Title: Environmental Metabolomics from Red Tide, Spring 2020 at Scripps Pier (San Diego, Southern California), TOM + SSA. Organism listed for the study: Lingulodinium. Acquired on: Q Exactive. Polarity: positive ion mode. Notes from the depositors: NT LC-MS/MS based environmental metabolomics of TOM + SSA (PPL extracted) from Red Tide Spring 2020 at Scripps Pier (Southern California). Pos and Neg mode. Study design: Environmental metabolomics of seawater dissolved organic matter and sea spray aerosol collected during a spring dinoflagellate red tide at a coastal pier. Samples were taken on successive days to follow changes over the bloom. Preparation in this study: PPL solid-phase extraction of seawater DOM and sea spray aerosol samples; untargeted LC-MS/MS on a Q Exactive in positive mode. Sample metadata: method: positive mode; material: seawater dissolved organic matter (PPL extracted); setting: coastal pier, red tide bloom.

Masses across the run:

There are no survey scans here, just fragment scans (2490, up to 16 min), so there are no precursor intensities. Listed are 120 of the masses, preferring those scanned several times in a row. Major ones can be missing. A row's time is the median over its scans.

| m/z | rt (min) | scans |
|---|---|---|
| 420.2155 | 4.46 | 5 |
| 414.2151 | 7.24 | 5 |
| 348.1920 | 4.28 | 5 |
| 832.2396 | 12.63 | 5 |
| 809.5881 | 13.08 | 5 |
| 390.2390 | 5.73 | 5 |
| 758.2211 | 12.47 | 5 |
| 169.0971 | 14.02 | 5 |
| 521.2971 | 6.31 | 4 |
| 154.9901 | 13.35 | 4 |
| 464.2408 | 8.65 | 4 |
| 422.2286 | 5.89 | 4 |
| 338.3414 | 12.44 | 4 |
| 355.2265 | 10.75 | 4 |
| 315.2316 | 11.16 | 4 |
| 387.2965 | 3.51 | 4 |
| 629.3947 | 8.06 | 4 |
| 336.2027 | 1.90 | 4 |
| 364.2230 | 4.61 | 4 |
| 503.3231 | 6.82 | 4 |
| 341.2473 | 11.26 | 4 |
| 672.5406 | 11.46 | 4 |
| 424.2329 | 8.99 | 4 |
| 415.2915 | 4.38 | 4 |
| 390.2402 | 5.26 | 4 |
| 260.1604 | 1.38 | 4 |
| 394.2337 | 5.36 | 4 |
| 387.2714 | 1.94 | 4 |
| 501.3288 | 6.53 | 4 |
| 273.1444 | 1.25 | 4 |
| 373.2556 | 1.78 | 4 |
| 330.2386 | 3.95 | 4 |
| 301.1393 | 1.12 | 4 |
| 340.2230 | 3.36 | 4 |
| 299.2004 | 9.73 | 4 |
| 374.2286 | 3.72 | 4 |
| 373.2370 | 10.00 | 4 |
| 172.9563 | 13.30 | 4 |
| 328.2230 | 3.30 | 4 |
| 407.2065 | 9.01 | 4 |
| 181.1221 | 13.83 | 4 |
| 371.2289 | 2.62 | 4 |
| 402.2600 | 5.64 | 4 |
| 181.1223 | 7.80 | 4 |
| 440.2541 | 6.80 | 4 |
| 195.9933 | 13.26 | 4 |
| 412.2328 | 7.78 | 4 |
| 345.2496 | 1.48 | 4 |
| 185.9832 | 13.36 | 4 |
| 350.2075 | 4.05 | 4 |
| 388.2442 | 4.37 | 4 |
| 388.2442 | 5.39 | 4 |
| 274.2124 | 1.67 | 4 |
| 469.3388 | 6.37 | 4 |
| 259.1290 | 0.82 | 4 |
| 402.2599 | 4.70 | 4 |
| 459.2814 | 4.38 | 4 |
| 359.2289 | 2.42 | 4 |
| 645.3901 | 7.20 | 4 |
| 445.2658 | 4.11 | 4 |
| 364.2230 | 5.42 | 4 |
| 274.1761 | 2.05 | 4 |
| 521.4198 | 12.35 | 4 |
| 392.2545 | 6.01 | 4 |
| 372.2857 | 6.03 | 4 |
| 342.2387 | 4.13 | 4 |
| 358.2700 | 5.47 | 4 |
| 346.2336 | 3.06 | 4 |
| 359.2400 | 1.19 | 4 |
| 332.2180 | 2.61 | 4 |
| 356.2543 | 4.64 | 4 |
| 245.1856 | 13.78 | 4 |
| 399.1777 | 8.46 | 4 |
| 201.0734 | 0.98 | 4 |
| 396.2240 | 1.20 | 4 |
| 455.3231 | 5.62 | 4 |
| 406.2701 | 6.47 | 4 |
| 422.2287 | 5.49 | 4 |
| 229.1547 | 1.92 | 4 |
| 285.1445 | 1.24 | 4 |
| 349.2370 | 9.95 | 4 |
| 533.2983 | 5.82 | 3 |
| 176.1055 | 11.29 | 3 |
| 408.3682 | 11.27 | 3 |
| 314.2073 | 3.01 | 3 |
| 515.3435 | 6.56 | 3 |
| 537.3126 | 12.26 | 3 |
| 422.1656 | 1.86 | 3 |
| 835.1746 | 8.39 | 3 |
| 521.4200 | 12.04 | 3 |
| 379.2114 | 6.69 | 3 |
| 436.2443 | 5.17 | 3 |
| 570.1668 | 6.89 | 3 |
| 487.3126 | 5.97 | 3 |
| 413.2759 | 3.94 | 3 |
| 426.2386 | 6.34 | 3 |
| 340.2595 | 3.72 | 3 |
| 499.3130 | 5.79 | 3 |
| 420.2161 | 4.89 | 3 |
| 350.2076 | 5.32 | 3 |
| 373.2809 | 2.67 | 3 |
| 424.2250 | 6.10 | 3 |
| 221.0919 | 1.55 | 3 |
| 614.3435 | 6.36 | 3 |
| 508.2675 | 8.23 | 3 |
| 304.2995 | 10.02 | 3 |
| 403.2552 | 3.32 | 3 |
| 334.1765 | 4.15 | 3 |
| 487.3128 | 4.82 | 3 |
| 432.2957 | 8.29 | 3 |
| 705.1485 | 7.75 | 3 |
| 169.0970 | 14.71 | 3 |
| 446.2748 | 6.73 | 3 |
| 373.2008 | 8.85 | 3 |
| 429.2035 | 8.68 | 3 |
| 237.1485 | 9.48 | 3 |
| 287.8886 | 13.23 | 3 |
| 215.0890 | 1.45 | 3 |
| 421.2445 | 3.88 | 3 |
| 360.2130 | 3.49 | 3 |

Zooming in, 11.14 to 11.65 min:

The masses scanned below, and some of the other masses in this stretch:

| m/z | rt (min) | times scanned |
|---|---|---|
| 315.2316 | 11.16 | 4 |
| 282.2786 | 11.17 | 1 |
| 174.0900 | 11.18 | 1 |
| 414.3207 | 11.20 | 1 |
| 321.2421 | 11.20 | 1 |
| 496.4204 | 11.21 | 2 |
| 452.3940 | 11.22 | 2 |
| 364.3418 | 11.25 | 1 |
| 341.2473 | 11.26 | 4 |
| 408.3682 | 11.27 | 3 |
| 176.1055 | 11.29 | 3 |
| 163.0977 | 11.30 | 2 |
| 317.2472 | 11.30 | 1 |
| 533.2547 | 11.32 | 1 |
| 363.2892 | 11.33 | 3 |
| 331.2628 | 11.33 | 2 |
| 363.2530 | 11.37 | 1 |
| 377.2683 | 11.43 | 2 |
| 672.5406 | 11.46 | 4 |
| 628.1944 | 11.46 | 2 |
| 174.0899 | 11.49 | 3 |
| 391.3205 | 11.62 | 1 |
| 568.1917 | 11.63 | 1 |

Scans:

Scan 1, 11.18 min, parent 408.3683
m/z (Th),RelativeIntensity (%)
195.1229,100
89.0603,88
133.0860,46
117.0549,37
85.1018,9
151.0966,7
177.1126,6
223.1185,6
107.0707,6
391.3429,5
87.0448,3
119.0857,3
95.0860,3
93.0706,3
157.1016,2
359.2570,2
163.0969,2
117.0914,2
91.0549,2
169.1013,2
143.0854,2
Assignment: Peaks explained: 195.1229 C8H19O5+, 151.0966 C6H15O4+, 117.0549 C5H9O3+, 85.1018 C6H13+. Ion C22H50NO5+, likely [M+NH4]+ of C22H46O5; structure open. (p = 0.88).
Chance of each structure for C22H46O5 [M+NH4]+:
  2-[2-[2-(2-tetradecoxyethoxy)ethoxy]ethoxy]ethanol, CCCCCCCCCCCCCCOCCOCCOCCOCCO: 0.49
  not listed: 0.51

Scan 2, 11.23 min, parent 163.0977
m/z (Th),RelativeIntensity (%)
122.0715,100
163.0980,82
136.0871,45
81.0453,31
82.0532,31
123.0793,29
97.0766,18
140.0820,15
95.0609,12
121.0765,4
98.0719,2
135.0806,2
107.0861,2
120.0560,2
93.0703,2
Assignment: Assigned ions: 136.0871 C7H10N3+, 122.0715 C6H8N3+, 97.0766 C5H9N2+, 81.0453 C4H5N2+. Ion formula C8H11N4+; adduct and structure open. (p = 1.00)

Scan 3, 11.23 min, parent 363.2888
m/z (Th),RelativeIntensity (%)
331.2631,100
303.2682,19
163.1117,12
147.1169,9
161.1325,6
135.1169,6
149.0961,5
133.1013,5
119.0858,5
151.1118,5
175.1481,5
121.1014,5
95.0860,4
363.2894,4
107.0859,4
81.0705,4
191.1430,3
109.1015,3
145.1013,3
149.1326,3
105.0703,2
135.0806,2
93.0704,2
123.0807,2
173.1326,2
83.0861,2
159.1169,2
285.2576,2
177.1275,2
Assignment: Assigned product ions: 331.2631 C22H35O2+, 303.2682 C21H35O+. Ion formula C23H39O3+; adduct and structure open. (p = 1.00)

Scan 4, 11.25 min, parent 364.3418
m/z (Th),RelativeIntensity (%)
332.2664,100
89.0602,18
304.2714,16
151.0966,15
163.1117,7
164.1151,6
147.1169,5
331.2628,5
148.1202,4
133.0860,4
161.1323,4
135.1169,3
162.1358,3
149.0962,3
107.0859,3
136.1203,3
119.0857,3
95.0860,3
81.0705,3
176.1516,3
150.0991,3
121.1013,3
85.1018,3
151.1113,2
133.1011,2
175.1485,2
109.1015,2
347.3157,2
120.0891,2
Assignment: Ion formula C20H46NO4+; adduct and structure open. This scan alone may not settle the call. Some main peaks are unassigned, so the spectrum may be mixed.

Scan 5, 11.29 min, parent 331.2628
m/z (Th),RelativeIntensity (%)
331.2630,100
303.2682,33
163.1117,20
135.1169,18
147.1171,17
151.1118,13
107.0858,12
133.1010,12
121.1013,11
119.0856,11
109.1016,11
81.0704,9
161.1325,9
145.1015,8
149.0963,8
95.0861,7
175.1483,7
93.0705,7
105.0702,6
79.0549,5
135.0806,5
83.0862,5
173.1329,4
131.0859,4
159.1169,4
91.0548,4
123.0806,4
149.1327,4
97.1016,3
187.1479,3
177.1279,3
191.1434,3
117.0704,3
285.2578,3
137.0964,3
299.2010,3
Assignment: Assigned product ions: 303.2682 C21H35O+, 163.1117 C11H15O+, 147.1171 C11H15+, 135.1169 C10H15+. Ion formula C22H35O2+; adduct and structure open. (p = 1.00)

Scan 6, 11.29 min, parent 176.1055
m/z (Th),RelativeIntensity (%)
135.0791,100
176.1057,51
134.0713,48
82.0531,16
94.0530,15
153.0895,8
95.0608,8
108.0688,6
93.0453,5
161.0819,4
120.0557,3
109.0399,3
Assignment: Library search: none. No confident formula. Low-mass fragments fit 134.0713 C7H8N3+.

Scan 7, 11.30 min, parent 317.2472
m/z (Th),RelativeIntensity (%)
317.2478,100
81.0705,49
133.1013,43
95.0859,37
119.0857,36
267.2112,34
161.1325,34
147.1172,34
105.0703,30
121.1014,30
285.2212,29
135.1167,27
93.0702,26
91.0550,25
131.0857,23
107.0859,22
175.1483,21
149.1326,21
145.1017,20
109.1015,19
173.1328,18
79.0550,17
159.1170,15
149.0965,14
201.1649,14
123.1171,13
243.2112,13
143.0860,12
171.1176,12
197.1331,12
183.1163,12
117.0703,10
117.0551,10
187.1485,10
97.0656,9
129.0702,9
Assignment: Fragments: 133.1013 C10H13+, 81.0705 C6H9+. Ion formula C21H33O2+; adduct and structure open. (p = 1.00)

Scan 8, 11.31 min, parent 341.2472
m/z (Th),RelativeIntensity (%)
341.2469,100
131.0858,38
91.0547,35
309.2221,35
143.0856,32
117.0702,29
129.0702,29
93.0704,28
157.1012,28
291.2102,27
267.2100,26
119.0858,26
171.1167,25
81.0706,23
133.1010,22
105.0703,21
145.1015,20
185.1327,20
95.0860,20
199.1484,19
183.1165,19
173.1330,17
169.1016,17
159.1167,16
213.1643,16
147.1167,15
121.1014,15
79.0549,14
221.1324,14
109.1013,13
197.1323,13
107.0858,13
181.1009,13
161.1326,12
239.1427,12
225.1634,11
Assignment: Fragments: 131.0858 C10H11+, 91.0547 C7H7+. Ion formula C23H33O2+; adduct and structure open. (p = 1.00)

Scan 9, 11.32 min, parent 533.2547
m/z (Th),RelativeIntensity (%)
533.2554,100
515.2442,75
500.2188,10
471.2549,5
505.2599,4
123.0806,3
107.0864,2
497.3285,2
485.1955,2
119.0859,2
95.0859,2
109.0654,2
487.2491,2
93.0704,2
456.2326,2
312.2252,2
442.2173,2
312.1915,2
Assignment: Fragment formulas: 515.2442 C33H31N4O2+, 505.2599 C32H33N4O2+, 471.2549 C32H31N4+. Ion C33H33N4O3+, likely [M+H]+ of C33H32N4O3; structure open. (p = 0.79) Likely class: Tetrapyrroles and derivatives.

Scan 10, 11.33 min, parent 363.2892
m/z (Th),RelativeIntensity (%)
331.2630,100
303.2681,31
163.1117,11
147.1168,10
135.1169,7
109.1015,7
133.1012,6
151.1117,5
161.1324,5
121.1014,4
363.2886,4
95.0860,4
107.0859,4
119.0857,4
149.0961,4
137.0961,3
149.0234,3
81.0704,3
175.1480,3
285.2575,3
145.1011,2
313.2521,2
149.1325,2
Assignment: Peaks explained: 331.2630 C22H35O2+, 303.2681 C21H35O+, 163.1117 C11H15O+, 147.1168 C11H15+. Ion formula C23H39O3+; adduct and structure open. (p = 1.00)

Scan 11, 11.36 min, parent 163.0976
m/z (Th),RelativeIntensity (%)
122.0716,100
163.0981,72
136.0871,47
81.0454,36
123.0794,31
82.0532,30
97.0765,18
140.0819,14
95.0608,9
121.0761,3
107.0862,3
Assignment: Fragments: 136.0871 C7H10N3+, 122.0716 C6H8N3+. Ion formula C8H11N4+; adduct and structure open. (p = 1.00)

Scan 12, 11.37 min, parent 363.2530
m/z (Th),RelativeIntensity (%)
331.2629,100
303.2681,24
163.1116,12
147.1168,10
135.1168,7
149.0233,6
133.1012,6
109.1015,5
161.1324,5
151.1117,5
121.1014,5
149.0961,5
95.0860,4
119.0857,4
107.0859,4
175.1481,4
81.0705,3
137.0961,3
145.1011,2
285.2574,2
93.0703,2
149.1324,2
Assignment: Assigned product ions: 163.1116 C11H15O+, 147.1168 C11H15+. Ion formula C22H35O4+; adduct and structure open.

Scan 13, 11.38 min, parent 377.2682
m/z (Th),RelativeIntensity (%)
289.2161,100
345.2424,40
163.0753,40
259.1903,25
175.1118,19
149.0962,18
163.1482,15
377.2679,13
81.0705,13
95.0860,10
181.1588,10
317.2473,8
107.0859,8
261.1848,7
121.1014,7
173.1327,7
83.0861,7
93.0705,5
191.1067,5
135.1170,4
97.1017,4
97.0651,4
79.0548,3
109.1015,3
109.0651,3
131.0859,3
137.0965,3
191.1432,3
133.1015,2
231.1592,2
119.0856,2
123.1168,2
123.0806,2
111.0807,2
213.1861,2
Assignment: Fragments: 345.2424 C22H33O3+, 289.2161 C19H29O2+, 259.1903 C14H27O4+, 163.0753 C10H11O2+. Ion formula C23H37O4+; adduct and structure open. (p = 0.99)

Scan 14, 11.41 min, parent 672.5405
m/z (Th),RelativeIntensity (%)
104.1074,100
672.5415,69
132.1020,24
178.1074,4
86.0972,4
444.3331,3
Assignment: Peaks explained: 178.1074 C7H16NO4+, 132.1020 C6H14NO2+, 104.1074 C5H14NO+, 86.0972 C5H12N+. Ion C38H74NO8+, likely [M+H]+ of C38H73NO8; structure open. (p = 0.99)

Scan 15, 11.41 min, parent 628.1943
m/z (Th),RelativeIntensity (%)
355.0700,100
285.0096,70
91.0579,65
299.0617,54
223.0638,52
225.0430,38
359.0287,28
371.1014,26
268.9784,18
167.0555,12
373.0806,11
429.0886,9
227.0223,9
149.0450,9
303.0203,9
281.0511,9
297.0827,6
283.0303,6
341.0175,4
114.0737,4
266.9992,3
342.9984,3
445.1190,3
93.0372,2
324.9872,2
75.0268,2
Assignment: Likely siloxane background ion. (p = 0.95)

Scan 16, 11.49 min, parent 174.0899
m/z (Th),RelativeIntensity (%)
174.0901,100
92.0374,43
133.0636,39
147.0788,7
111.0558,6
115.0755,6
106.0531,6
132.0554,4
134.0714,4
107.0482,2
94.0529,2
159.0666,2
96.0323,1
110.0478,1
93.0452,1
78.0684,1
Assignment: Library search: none. No confident formula. Precursor loses HCN to 147.0788. Low-mass fragments fit 134.0714 C7H8N3+, 115.0755 C6H11O2+.

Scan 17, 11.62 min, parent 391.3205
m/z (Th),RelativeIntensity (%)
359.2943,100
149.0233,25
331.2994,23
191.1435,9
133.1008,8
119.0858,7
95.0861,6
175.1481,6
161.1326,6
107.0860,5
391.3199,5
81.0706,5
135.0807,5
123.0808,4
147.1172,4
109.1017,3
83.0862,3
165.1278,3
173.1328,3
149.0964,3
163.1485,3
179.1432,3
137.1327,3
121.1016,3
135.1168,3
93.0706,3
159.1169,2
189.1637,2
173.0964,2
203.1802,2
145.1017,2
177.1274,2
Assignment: Fragments: 359.2943 C24H39O2+, 331.2994 C23H39O+, 191.1435 C13H19O+, 133.1008 C10H13+. Ion formula C25H43O3+; adduct and structure open. (p = 0.96)

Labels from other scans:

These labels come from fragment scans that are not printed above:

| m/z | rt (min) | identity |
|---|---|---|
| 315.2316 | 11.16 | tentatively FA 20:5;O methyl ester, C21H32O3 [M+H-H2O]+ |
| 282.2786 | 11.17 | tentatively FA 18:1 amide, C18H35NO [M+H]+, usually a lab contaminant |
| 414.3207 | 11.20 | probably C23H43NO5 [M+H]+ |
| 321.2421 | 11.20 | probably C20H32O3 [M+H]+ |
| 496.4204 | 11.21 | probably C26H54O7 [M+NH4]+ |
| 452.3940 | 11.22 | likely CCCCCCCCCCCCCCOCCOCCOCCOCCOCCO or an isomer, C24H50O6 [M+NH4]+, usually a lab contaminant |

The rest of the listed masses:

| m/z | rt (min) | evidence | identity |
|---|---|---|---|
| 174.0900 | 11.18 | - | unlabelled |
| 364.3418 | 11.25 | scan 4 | probably C20H46NO4+ (the spectrum may be mixed) |
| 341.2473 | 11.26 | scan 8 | C23H33O2+ |
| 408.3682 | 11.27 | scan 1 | probably C22H46O5 [M+NH4]+ |
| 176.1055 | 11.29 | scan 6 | unlabelled |
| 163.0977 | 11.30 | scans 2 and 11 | C8H11N4+ |
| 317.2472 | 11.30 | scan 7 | C21H33O2+ |
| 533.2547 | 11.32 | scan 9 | probably C33H32N4O3 [M+H]+ |
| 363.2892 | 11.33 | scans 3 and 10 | C23H39O3+ |
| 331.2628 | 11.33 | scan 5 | C22H35O2+ |
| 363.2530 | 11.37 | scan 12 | probably C22H35O4+ |
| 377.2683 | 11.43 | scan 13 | C23H37O4+ |
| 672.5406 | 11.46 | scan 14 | probably C38H73NO8 [M+H]+ |
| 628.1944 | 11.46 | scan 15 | probably a siloxane background ion |
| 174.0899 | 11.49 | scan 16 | unlabelled |
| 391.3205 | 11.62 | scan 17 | C25H43O3+ |
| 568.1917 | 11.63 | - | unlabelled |